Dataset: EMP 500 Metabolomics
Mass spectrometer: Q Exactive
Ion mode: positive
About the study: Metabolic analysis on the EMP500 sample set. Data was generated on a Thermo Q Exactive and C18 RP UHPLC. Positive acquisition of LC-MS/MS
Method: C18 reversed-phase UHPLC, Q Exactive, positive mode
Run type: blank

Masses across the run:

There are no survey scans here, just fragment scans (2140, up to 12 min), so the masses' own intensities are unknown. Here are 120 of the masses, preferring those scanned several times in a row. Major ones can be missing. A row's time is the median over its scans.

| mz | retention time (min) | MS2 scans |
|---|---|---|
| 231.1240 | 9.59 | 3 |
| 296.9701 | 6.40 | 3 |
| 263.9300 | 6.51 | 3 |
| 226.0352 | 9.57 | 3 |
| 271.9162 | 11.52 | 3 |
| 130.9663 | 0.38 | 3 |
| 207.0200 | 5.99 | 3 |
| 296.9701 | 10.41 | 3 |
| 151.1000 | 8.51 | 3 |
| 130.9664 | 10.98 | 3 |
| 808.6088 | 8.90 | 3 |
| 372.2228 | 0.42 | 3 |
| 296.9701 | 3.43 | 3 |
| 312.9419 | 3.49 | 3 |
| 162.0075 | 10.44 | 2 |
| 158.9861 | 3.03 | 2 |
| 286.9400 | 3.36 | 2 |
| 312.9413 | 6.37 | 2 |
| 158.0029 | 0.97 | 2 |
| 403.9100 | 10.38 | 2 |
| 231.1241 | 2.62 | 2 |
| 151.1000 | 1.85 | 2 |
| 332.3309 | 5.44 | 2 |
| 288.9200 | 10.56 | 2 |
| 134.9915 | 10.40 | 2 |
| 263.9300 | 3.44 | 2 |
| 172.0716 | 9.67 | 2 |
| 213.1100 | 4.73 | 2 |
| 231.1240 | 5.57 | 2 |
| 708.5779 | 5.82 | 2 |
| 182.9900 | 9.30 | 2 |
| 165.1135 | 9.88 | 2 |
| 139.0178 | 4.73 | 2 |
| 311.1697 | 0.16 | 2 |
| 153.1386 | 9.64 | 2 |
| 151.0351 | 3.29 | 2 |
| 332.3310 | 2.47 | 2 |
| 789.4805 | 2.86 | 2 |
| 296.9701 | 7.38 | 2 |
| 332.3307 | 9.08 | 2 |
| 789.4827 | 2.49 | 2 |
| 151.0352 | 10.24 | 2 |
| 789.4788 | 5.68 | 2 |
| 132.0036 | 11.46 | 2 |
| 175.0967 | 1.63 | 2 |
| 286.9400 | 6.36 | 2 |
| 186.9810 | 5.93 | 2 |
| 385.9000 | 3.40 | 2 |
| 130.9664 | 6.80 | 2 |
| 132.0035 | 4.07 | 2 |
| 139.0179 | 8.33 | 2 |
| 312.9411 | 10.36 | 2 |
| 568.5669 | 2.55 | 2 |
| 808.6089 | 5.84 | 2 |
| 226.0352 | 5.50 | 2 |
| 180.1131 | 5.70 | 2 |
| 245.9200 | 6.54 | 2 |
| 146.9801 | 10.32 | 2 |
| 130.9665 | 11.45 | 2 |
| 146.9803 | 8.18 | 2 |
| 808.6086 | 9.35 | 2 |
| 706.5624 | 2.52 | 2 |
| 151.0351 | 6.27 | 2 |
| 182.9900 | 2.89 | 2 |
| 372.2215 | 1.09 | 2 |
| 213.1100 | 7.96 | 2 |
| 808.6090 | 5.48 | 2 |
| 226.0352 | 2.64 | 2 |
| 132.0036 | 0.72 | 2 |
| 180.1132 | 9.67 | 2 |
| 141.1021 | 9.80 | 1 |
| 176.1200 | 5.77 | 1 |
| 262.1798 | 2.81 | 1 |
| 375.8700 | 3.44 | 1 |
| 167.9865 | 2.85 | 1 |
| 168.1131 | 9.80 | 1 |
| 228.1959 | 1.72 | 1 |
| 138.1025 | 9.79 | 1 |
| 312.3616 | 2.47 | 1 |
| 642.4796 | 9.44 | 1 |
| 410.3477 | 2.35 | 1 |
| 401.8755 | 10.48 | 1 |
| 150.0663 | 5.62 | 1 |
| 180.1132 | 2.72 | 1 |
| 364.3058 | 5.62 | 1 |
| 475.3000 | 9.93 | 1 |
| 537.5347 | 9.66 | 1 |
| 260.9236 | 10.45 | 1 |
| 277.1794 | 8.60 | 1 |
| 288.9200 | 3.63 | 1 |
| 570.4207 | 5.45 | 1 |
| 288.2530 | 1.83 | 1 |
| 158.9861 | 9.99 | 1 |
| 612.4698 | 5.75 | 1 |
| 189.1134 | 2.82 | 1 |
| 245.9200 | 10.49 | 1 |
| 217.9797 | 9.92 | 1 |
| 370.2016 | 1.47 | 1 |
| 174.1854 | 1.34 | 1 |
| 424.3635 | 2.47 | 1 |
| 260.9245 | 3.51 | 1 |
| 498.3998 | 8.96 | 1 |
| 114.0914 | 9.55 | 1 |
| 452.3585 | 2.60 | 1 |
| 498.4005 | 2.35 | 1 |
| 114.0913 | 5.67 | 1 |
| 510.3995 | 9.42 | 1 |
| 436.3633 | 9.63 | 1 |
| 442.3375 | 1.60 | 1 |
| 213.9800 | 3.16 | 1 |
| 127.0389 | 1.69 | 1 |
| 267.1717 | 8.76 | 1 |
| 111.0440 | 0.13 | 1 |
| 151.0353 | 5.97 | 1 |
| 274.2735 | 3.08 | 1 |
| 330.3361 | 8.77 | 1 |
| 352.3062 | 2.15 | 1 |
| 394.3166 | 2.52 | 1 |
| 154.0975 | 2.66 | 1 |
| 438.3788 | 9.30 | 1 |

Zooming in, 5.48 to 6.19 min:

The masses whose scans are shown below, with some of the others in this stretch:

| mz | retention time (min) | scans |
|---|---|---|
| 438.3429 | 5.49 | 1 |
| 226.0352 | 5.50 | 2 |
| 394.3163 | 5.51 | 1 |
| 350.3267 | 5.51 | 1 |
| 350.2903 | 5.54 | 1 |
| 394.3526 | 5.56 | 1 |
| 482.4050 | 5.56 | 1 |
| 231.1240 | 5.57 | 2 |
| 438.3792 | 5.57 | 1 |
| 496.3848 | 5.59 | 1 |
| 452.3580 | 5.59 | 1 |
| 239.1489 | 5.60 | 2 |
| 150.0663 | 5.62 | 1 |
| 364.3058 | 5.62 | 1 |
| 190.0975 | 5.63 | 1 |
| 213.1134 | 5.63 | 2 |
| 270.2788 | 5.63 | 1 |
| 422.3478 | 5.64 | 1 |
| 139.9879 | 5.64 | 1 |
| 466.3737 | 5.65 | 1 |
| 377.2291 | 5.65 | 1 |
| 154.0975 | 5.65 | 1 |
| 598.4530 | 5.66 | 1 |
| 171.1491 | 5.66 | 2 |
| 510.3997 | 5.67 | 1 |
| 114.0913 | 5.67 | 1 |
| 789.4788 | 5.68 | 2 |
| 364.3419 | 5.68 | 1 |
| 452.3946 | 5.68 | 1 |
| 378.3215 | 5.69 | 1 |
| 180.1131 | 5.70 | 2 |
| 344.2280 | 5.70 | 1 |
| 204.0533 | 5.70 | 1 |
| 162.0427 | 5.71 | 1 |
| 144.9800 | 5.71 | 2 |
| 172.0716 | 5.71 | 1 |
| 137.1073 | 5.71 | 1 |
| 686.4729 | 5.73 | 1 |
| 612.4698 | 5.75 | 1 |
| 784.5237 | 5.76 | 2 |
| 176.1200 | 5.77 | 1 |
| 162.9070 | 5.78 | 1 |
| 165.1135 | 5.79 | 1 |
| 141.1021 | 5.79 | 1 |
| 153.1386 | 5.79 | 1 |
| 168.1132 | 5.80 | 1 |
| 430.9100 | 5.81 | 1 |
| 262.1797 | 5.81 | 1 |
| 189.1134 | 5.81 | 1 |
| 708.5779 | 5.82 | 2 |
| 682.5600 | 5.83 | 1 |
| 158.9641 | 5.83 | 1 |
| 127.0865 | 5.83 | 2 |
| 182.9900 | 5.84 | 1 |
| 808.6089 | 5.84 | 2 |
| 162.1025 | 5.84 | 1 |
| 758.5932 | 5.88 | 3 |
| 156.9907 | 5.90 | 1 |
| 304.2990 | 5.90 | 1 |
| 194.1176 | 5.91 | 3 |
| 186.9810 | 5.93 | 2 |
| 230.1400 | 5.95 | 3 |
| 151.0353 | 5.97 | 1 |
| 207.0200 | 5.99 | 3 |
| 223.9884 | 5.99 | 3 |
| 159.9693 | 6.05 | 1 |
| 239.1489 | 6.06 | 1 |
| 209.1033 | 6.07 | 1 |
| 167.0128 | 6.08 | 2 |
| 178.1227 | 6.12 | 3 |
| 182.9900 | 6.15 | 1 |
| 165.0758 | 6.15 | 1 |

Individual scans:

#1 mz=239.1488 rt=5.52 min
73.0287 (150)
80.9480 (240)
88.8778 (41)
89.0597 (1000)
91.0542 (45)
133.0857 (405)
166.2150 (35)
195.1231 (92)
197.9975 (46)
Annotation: Composition C10H23O6+; not identified further. (p = 0.99). Class: Organooxygen compounds. May be an in-source fragment.
Fragment ions: 73.0287 C3H5O2+ | 89.0597 C4H9O2+ | 91.0542 C7H7+ | 133.0857 C6H13O3+ | 195.1231 C8H19O5+ (loss of C2H4O)

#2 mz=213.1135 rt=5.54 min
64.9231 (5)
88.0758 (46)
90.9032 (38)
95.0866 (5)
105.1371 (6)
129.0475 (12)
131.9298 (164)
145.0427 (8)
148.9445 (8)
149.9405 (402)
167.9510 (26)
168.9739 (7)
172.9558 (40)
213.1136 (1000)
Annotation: Reads as inorganic or metal-containing ion. (p = 0.80)

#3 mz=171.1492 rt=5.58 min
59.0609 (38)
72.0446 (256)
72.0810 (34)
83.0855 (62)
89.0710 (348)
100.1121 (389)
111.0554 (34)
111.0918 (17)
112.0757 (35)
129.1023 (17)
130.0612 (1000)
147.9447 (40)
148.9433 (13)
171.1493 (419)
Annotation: Ion C9H19N2O+, likely [M+H]+ of C9H18N2O; structure open.

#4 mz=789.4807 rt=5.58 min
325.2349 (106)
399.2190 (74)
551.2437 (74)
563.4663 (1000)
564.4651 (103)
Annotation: Ion C39H74NaO12S+, likely [M+Na]+ of C39H74O12S; structure open. This scan alone may not settle the call. (p = 0.71).
Fragment ions: 325.2349 C17H34NaO4+

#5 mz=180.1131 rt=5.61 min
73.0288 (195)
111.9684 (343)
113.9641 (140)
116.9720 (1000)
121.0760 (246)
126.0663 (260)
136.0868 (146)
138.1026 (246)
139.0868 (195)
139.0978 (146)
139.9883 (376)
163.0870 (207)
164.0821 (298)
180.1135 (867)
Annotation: Tentative composition C9H14N3O+. This scan alone may not settle the call.

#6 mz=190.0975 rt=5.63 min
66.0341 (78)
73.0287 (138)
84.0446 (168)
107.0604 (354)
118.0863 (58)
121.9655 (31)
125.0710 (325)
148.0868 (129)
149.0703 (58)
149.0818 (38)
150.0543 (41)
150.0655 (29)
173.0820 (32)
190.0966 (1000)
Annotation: Composition C10H12N3O+; not identified further. (p = 1.00).
Fragment ions: 66.0341 C4H4N+ | 84.0446 C4H6NO+ | 107.0604 C6H7N2+ (loss of C4H5NO) | 125.0710 C6H9N2O+ (loss of C4H3N) | 148.0868 C8H10N3+ (loss of C2H2O) | 149.0703 C8H9N2O+ (loss of C2H3N) | 150.0655 C7H8N3O+ (loss of C3H4) | 190.0966 precursor

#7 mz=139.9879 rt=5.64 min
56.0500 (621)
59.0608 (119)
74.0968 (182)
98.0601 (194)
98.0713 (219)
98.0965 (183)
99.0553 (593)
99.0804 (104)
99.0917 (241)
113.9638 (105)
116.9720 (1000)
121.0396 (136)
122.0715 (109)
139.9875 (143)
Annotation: No confident formula. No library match.

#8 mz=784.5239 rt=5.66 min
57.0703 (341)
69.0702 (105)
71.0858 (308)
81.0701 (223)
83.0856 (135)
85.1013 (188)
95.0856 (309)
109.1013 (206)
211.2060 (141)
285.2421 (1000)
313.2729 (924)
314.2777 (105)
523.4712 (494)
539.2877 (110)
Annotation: SQDG 14:0_16:0, C39H74O12S, [M+NH4]+; sulfoquinovosyldiacylglycerol by its class-specific fragments.
Fragment ions: 57.0703 C4H9+ | 69.0702 C5H9+ | 71.0858 C5H11+ | 81.0701 C6H9+ | 83.0856 C6H11+ | 85.1013 C6H13+ | 95.0856 C7H11+ | 109.1013 C8H13+ | 211.2060 C14H27O+ | 285.2421 C17H33O3+ | 313.2729 C19H37O3+ | 523.4712 C33H63O4+ | 539.2877 C25H47O10S+

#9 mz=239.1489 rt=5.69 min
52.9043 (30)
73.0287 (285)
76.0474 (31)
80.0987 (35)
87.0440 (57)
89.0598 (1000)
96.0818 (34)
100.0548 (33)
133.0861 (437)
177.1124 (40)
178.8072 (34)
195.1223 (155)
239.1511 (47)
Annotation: Composition C10H23O6+; not identified further. (p = 1.00). Class: Organooxygen compounds. May be an in-source fragment.
Fragment ions: 73.0287 C3H5O2+ | 87.0440 C4H7O2+ | 89.0598 C4H9O2+ | 133.0861 C6H13O3+ | 177.1124 C8H17O4+ (loss of C2H6O2) | 195.1223 C8H19O5+ (loss of C2H4O) | 239.1511 precursor

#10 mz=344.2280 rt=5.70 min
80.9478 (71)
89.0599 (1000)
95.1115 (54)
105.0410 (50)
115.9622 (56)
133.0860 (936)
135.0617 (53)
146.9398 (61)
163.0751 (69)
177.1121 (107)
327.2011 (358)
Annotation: C14H30O8, seen as [M+NH4]+; assigned to heptaethylene glycol, OCCOCCOCCOCCOCCOCCOCCO. (p = 0.94). Class: Organooxygen compounds.
Fragment ions: 89.0599 C4H9O2+ (piece *CCOCCO) | 133.0860 C6H13O3+ (piece *CCOCCOCCO) | 163.0751 C10H11O2+ | 177.1121 C8H17O4+ (piece *CCOCCOCCOCCO) | 327.2011 C14H31O8+ (loss of NH3)
Candidates for C14H30O8 [M+NH4]+, with the chance of each: 0.94 heptaethylene glycol, OCCOCCOCCOCCOCCOCCOCCO | 0.06 other

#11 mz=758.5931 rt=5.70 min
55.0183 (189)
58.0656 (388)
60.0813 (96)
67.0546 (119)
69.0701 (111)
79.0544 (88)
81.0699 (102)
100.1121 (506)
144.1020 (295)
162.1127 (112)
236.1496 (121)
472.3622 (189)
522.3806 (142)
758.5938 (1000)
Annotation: Fragments are those of a DGTS or DGTA betaine lipid. Mass fits DGTS 36:5, C46H79NO7, as [M+H]+.
Fragment ions: 55.0183 C3H3O+ | 58.0656 C3H8N+ | 67.0546 C5H7+ | 69.0701 C5H9+ | 79.0544 C6H7+ | 81.0699 C6H9+ | 100.1121 C6H14N+ | 144.1020 C7H14NO2+ | 162.1127 C7H16NO3+ | 236.1496 C10H22NO5+ | 472.3622 C26H50NO6+ | 522.3806 C30H52NO6+ | 758.5938 precursor

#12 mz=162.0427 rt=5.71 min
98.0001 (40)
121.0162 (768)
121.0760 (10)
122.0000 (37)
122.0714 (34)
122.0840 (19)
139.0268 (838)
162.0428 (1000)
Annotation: Reads as calcium adduct ion (CaC2H10N4O2+). (p = 0.67)

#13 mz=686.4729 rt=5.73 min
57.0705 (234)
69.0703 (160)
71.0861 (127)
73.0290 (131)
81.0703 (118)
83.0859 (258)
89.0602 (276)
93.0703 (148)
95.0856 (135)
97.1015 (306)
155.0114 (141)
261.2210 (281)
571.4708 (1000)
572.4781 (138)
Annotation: Tentative composition C37H69NO8P+. (p = 0.58).
Fragment ions: 57.0705 C4H9+ | 69.0703 C5H9+ | 71.0861 C5H11+ | 73.0290 C3H5O2+ | 81.0703 C6H9+ | 83.0859 C6H11+ | 93.0703 C7H9+ | 95.0856 C7H11+ | 97.1015 C7H13+ | 155.0114 C3H8O5P+ | 261.2210 C18H29O+ | 572.4781 C33H67NO4P+

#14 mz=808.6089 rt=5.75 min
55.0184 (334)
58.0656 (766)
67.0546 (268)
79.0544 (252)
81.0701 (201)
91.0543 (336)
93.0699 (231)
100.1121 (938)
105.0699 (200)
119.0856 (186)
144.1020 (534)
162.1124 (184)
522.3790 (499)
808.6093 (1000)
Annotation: [M+H]+ of DGTS 40:8, C50H81NO7 (rule-based lipid annotation).
Fragment ions: 55.0184 C3H3O+ | 58.0656 C3H8N+ | 67.0546 C5H7+ | 79.0544 C6H7+ | 81.0701 C6H9+ | 91.0543 C7H7+ | 93.0699 C7H9+ | 100.1121 C6H14N+ | 105.0699 C8H9+ | 119.0856 C9H11+ | 144.1020 C7H14NO2+ | 162.1124 C7H16NO3+ | 522.3790 C30H52NO6+ | 808.6093 precursor

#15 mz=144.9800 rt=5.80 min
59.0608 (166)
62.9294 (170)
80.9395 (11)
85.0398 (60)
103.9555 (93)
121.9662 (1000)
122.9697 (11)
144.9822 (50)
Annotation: No confident formula. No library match.

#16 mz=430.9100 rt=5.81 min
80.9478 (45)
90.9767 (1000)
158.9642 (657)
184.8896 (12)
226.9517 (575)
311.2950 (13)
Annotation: Reads as salt cluster ion. (p = 0.80)

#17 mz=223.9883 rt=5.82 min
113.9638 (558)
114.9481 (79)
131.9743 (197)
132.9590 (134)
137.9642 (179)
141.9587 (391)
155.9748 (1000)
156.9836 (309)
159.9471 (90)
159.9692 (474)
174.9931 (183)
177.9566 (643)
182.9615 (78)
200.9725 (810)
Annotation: Reads as inorganic or metal-containing ion. (p = 0.80)

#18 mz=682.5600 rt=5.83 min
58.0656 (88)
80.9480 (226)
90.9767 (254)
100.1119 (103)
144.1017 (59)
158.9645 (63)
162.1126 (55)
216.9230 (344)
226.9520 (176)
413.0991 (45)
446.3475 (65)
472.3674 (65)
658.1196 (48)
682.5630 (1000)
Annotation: Reads as inorganic or metal-containing ion. (p = 0.80)

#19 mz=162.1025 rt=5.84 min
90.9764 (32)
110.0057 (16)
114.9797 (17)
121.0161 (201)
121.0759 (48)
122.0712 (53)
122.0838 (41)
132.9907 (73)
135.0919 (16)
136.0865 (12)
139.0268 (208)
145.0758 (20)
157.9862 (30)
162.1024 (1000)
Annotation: Tentative composition C9H12N3+. The call may need more than this one scan.

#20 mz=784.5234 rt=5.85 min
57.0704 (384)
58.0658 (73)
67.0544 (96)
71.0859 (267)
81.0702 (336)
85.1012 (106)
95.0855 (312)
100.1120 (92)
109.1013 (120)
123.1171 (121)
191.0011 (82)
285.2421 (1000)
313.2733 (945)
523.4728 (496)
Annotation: [M+NH4]+ of SQDG 14:0_16:0, C39H74O12S (rule-based lipid annotation).
Fragment ions: 57.0704 C4H9+ | 58.0658 C3H8N+ | 67.0544 C5H7+ | 71.0859 C5H11+ | 81.0702 C6H9+ | 85.1012 C6H13+ | 95.0855 C7H11+ | 100.1120 C6H14N+ | 109.1013 C8H13+ | 123.1171 C9H15+ | 191.0011 C6H7O5S+ | 285.2421 C17H33O3+ | 313.2733 C19H37O3+ | 523.4728 C33H63O4+

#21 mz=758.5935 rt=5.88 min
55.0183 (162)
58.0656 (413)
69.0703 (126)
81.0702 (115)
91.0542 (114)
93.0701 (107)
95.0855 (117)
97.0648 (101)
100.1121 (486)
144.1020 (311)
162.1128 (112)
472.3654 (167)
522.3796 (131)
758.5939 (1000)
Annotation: DGTS or DGTA betaine lipid; DGTS 36:5; C46H79NO7; [M+H]+.
Fragment ions: 55.0183 C3H3O+ | 58.0656 C3H8N+ | 69.0703 C5H9+ | 81.0702 C6H9+ | 91.0542 C7H7+ | 93.0701 C7H9+ | 95.0855 C7H11+ | 97.0648 C6H9O+ | 100.1121 C6H14N+ | 144.1020 C7H14NO2+ | 162.1128 C7H16NO3+ | 472.3654 C26H50NO6+ | 522.3796 C30H52NO6+ | 758.5939 precursor

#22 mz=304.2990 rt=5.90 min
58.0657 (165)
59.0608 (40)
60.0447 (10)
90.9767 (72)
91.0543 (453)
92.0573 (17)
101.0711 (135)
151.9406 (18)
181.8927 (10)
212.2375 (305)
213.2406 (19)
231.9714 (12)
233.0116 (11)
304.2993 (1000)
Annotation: [M]+ of C21H38N: Benzododecinium, CCCCCCCCCCCC[N+](C)(C)Cc1ccccc1, or an isomer much like it. (p = 0.96). Class: Benzene and substituted derivatives.
Fragment ions: 58.0657 C3H8N+ | 91.0543 C7H7+ | 212.2375 C14H30N+ (loss of C7H8) | 304.2993 precursor
Candidates for C21H38N [M]+, with the chance of each: 0.48 Benzododecinium, CCCCCCCCCCCC[N+](C)(C)Cc1ccccc1 | 0.52 other

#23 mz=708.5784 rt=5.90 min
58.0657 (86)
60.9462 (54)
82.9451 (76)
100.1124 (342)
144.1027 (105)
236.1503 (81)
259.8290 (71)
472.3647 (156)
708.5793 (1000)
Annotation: Level 3: DGTS 32:2 | C42H77NO7 | [M+H]+.
Fragment ions: 58.0657 C3H8N+ | 100.1124 C6H14N+ | 144.1027 C7H14NO2+ | 236.1503 C10H22NO5+ | 472.3647 C26H50NO6+ | 708.5793 precursor

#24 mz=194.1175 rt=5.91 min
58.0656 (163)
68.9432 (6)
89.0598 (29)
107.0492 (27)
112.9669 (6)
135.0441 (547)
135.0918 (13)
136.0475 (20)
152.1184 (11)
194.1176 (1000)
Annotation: [M]+ of C11H16NO2; best candidate, uncertain: (4-carboxyphenyl)methyl-trimethylazanium, C[N+](C)(C)Cc1ccc(C(=O)O)cc1. (p = 0.58).
Fragment ions: 58.0656 C3H8N+ | 107.0492 C7H7O+ (loss of C4H9NO) | 135.0441 C8H7O2+ (loss of C3H9N) | 194.1176 precursor
Candidates for C11H16NO2 [M]+, with the chance of each: 0.58 (4-carboxyphenyl)methyl-trimethylazanium, C[N+](C)(C)Cc1ccc(C(=O)O)cc1 | 0.06 (3-carboxyphenyl)methyl-trimethylazanium, C[N+](C)(C)Cc1cccc(C(=O)O)c1 | 0.36 other

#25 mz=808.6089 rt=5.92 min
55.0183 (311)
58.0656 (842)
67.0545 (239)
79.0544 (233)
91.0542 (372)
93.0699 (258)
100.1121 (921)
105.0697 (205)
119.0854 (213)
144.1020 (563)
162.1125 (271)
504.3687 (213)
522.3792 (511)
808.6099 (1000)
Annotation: [M+H]+ of DGTS 40:8, C50H81NO7 (rule-based lipid annotation).
Fragment ions: 55.0183 C3H3O+ | 58.0656 C3H8N+ | 67.0545 C5H7+ | 79.0544 C6H7+ | 91.0542 C7H7+ | 93.0699 C7H9+ | 100.1121 C6H14N+ | 105.0697 C8H9+ | 119.0854 C9H11+ | 144.1020 C7H14NO2+ | 162.1125 C7H16NO3+ | 504.3687 C30H50NO5+ | 522.3792 C30H52NO6+ | 808.6099 precursor

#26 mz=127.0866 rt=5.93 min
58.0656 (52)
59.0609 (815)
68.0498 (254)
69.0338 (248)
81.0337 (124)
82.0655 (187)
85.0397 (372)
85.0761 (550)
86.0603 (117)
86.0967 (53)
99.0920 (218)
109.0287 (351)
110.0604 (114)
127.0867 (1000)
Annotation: Composition C6H11N2O+; not identified further. (p = 1.00).
Fragment ions: 58.0656 C3H8N+ (loss of C3H3NO) | 59.0609 C2H7N2+ (loss of C4H4O) | 68.0498 C4H6N+ (loss of C2H5NO) | 69.0338 C4H5O+ (loss of C2H6N2) | 81.0337 C5H5O+ (loss of CH6N2) | 82.0655 C5H8N+ (loss of CH3NO) | 85.0397 C3H5N2O+ (loss of C3H6) | 85.0761 C4H9N2+ (loss of C2H2O) | 86.0603 C4H8NO+ (loss of C2H3N) | 99.0920 C5H11N2+ (loss of CO) | 110.0604 C6H8NO+ (loss of NH3) | 127.0867 precursor

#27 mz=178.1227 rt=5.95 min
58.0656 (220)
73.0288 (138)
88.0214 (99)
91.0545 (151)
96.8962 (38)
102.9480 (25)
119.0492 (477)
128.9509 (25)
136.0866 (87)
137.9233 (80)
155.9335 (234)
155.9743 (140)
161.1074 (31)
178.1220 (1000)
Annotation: Ion C11H16NO+, likely [M+H]+ of C11H15NO; structure open. (p = 0.96).
Fragment ions: 58.0656 C3H8N+ | 91.0545 C7H7+ (loss of C4H9NO) | 119.0492 C8H7O+ (loss of C3H9N) | 178.1220 precursor
Candidates for C11H16NO [M]+, with the chance of each: 0.06 (3-formylphenyl)methyl-trimethylazanium, C[N+](C)(C)Cc1cccc(C=O)c1 | 0.04 trimethyl(phenacyl)azanium, C[N+](C)(C)CC(=O)c1ccccc1 | 0.90 other

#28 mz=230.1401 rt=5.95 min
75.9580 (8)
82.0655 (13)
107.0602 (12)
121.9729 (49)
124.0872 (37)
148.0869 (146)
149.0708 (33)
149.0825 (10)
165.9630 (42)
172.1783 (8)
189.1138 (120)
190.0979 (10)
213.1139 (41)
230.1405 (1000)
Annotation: Composition C12H16N5+; not identified further. (p = 0.94).
Fragment ions: 82.0655 C5H8N+ | 107.0602 C6H7N2+ | 124.0872 C6H10N3+ | 148.0869 C8H10N3+ (loss of C4H6N2) | 149.0825 C7H9N4+ (loss of C5H7N) | 189.1138 C10H13N4+ (loss of C2H3N) | 213.1139 C12H13N4+ (loss of NH3) | 230.1405 precursor

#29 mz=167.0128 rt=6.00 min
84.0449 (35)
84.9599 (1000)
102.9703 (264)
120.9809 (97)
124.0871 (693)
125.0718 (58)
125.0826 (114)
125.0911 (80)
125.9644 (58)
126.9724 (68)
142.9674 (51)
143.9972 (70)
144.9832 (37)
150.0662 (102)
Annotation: Reads as inorganic or metal-containing ion. (p = 0.80)

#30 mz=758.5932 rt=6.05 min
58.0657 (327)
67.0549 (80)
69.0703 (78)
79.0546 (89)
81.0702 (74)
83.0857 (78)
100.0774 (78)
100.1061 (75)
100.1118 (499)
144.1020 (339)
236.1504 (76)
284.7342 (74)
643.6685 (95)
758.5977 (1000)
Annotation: Fragments are those of a DGTS or DGTA betaine lipid. Mass fits DGTS 36:5, C46H79NO7, as [M+H]+.
Fragment ions: 58.0657 C3H8N+ | 67.0549 C5H7+ | 69.0703 C5H9+ | 79.0546 C6H7+ | 81.0702 C6H9+ | 83.0857 C6H11+ | 100.1118 C6H14N+ | 144.1020 C7H14NO2+ | 236.1504 C10H22NO5+ | 758.5977 precursor

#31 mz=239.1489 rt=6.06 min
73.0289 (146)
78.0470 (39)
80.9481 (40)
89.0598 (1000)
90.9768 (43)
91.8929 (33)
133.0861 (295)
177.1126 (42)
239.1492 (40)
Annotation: [M+H]+ of C10H22O6: pentaethylene glycol, OCCOCCOCCOCCOCCO, or an isomer much like it. (p = 0.90).
Fragment ions: 73.0289 C3H5O2+ | 89.0598 C4H9O2+ | 133.0861 C6H13O3+ | 177.1126 C8H17O4+ (loss of C2H6O2) | 239.1492 precursor
Candidates for C10H22O6 [M+H]+, with the chance of each: 0.45 pentaethylene glycol, OCCOCCOCCOCCOCCO | 0.55 other

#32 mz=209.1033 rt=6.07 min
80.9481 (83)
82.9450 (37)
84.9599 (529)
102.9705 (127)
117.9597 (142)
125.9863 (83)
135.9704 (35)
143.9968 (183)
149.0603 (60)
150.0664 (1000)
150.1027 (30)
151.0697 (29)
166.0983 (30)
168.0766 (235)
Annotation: Tentative composition C9H13N4O2+. This ion alone may not settle the call. (p = 0.69).
Fragment ions: 150.0664 C7H8N3O+ (loss of C2H5NO) | 168.0766 C7H10N3O2+ (loss of C2H3N)

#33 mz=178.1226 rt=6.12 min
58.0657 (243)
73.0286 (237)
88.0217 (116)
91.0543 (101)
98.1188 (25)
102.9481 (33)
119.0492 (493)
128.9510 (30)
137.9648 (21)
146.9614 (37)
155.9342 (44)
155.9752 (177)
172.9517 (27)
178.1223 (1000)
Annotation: Composition C11H16NO+; not identified further. (p = 1.00).
Fragment ions: 58.0657 C3H8N+ | 91.0543 C7H7+ (loss of C4H9NO) | 119.0492 C8H7O+ (loss of C3H9N) | 178.1223 precursor
Candidates for C11H16NO [M]+, with the chance of each: 0.23 trimethyl(phenacyl)azanium, C[N+](C)(C)CC(=O)c1ccccc1 | 0.14 (2-formylphenyl)methyl-trimethylazanium, C[N+](C)(C)Cc1ccccc1C=O | 0.10 (3-formylphenyl)methyl-trimethylazanium, C[N+](C)(C)Cc1cccc(C=O)c1 | 0.03 (4-formylphenyl)methyl-trimethylazanium, C[N+](C)(C)Cc1ccc(C=O)cc1 | 0.50 other

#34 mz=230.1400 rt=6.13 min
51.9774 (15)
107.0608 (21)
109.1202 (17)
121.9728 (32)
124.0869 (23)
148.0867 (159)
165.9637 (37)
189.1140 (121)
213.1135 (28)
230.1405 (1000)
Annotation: Composition C12H16N5+; not identified further. (p = 0.94).
Fragment ions: 107.0608 C6H7N2+ | 124.0869 C6H10N3+ | 148.0867 C8H10N3+ (loss of C4H6N2) | 189.1140 C10H13N4+ (loss of C2H3N) | 213.1135 C12H13N4+ (loss of NH3) | 230.1405 precursor

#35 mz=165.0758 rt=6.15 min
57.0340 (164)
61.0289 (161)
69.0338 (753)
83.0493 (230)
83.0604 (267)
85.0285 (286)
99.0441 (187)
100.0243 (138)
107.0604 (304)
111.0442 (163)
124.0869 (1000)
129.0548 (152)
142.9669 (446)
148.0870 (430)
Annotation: Ion C6H13O5+, likely [M+H]+ of C6H12O5; structure open.

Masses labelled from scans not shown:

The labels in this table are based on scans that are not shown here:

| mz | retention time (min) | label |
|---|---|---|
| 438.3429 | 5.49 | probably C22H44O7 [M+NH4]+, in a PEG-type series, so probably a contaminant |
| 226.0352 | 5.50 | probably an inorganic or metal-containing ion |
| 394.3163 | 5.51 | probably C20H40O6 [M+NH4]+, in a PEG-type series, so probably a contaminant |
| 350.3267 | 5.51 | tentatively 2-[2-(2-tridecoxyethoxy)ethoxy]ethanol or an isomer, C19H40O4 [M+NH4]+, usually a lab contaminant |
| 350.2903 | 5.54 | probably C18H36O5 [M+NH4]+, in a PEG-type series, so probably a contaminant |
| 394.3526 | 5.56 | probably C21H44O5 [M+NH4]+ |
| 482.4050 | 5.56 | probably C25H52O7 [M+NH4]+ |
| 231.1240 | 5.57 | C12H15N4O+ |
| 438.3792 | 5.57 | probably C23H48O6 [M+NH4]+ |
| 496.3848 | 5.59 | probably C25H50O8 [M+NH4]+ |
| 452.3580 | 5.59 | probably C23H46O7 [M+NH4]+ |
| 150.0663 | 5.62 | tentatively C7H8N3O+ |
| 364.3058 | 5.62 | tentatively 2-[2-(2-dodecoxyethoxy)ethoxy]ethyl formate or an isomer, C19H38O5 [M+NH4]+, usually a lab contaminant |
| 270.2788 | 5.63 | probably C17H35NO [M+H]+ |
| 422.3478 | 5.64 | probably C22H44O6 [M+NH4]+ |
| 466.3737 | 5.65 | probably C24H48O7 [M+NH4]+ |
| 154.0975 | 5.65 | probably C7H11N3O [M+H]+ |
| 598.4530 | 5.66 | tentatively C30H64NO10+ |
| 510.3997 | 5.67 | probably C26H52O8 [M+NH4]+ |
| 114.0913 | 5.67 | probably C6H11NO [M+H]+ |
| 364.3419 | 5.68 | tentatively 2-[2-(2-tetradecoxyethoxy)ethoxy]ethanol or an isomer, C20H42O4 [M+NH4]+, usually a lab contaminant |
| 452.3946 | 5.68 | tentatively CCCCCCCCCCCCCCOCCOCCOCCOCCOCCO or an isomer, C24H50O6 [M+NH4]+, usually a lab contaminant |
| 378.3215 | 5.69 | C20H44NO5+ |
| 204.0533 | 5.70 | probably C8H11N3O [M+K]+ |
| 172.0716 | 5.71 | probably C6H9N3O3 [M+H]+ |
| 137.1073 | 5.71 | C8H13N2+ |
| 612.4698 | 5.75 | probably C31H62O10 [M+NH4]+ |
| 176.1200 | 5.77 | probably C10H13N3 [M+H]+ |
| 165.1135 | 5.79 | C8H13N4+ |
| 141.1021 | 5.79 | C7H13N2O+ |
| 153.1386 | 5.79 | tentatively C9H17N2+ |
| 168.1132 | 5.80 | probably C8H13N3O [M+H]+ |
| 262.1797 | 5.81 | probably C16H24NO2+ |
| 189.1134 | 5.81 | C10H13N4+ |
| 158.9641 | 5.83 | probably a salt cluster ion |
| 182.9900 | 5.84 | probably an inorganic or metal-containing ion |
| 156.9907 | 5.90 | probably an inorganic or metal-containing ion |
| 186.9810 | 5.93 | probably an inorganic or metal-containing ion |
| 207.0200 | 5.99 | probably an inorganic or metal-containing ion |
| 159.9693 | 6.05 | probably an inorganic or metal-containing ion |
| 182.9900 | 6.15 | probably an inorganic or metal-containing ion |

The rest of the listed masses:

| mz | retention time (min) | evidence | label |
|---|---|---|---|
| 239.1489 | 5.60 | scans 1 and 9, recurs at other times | C10H23O6+ (perhaps background, or a peak's tail) |
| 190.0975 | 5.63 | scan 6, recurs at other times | C10H12N3O+ (perhaps background, or a peak's tail) |
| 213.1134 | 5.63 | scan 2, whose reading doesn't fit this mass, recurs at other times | unknown (perhaps background, or a peak's tail) |
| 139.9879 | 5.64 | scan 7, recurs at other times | unknown (perhaps background, or a peak's tail) |
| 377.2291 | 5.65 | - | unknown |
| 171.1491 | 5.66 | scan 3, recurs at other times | probably C9H18N2O [M+H]+ (perhaps background, or a peak's tail) |
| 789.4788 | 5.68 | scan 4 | probably C39H74O12S [M+Na]+ |
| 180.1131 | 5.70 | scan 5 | tentatively C9H14N3O+ |
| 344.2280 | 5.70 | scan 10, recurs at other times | heptaethylene glycol, C14H30O8 [M+NH4]+, usually a lab contaminant (perhaps background, or a peak's tail) |
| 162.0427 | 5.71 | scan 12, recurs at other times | probably a calcium adduct ion (perhaps background, or a peak's tail) |
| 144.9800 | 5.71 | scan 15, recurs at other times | unknown (perhaps background, or a peak's tail) |
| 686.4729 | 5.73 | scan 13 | tentatively C37H69NO8P+ |
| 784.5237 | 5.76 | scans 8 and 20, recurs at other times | SQDG 14:0_16:0, C39H74O12S [M+NH4]+ (perhaps background, or a peak's tail) |
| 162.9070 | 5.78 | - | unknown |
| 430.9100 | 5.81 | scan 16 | probably a salt cluster ion |
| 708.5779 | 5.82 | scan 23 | DGTS 32:2, C42H77NO7 [M+H]+ |
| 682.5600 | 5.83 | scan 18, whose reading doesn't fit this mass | unknown |
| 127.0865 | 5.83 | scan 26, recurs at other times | C6H11N2O+ (perhaps background, or a peak's tail) |
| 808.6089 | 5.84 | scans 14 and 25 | DGTS 40:8, C50H81NO7 [M+H]+ |
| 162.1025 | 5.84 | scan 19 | tentatively C9H12N3+ |
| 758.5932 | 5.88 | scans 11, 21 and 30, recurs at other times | DGTS 36:5, C46H79NO7 [M+H]+ (perhaps background, or a peak's tail) |
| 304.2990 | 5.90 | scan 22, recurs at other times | Benzododecinium or an isomer, C21H38N [M]+, usually a lab contaminant (perhaps background, or a peak's tail) |
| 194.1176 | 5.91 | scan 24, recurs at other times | tentatively (4-carboxyphenyl)methyl-trimethylazanium, C11H16NO2 [M]+, usually a lab contaminant (perhaps background, or a peak's tail) |
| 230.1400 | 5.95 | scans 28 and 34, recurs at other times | C12H16N5+ (perhaps background, or a peak's tail) |
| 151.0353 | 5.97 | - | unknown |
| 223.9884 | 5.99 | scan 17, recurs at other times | probably an inorganic or metal-containing ion (perhaps background, or a peak's tail) |
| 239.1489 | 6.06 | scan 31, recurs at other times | pentaethylene glycol or an isomer, C10H22O6 [M+H]+, usually a lab contaminant (perhaps background, or a peak's tail) |
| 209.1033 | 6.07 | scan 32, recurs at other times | tentatively C9H13N4O2+ (perhaps background, or a peak's tail) |
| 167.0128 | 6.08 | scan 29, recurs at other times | probably an inorganic or metal-containing ion (perhaps background, or a peak's tail) |
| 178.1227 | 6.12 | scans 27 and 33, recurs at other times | probably C11H15NO [M+H]+ (perhaps background, or a peak's tail) |
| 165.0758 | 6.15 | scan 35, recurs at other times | probably C6H12O5 [M+H]+ (perhaps background, or a peak's tail) |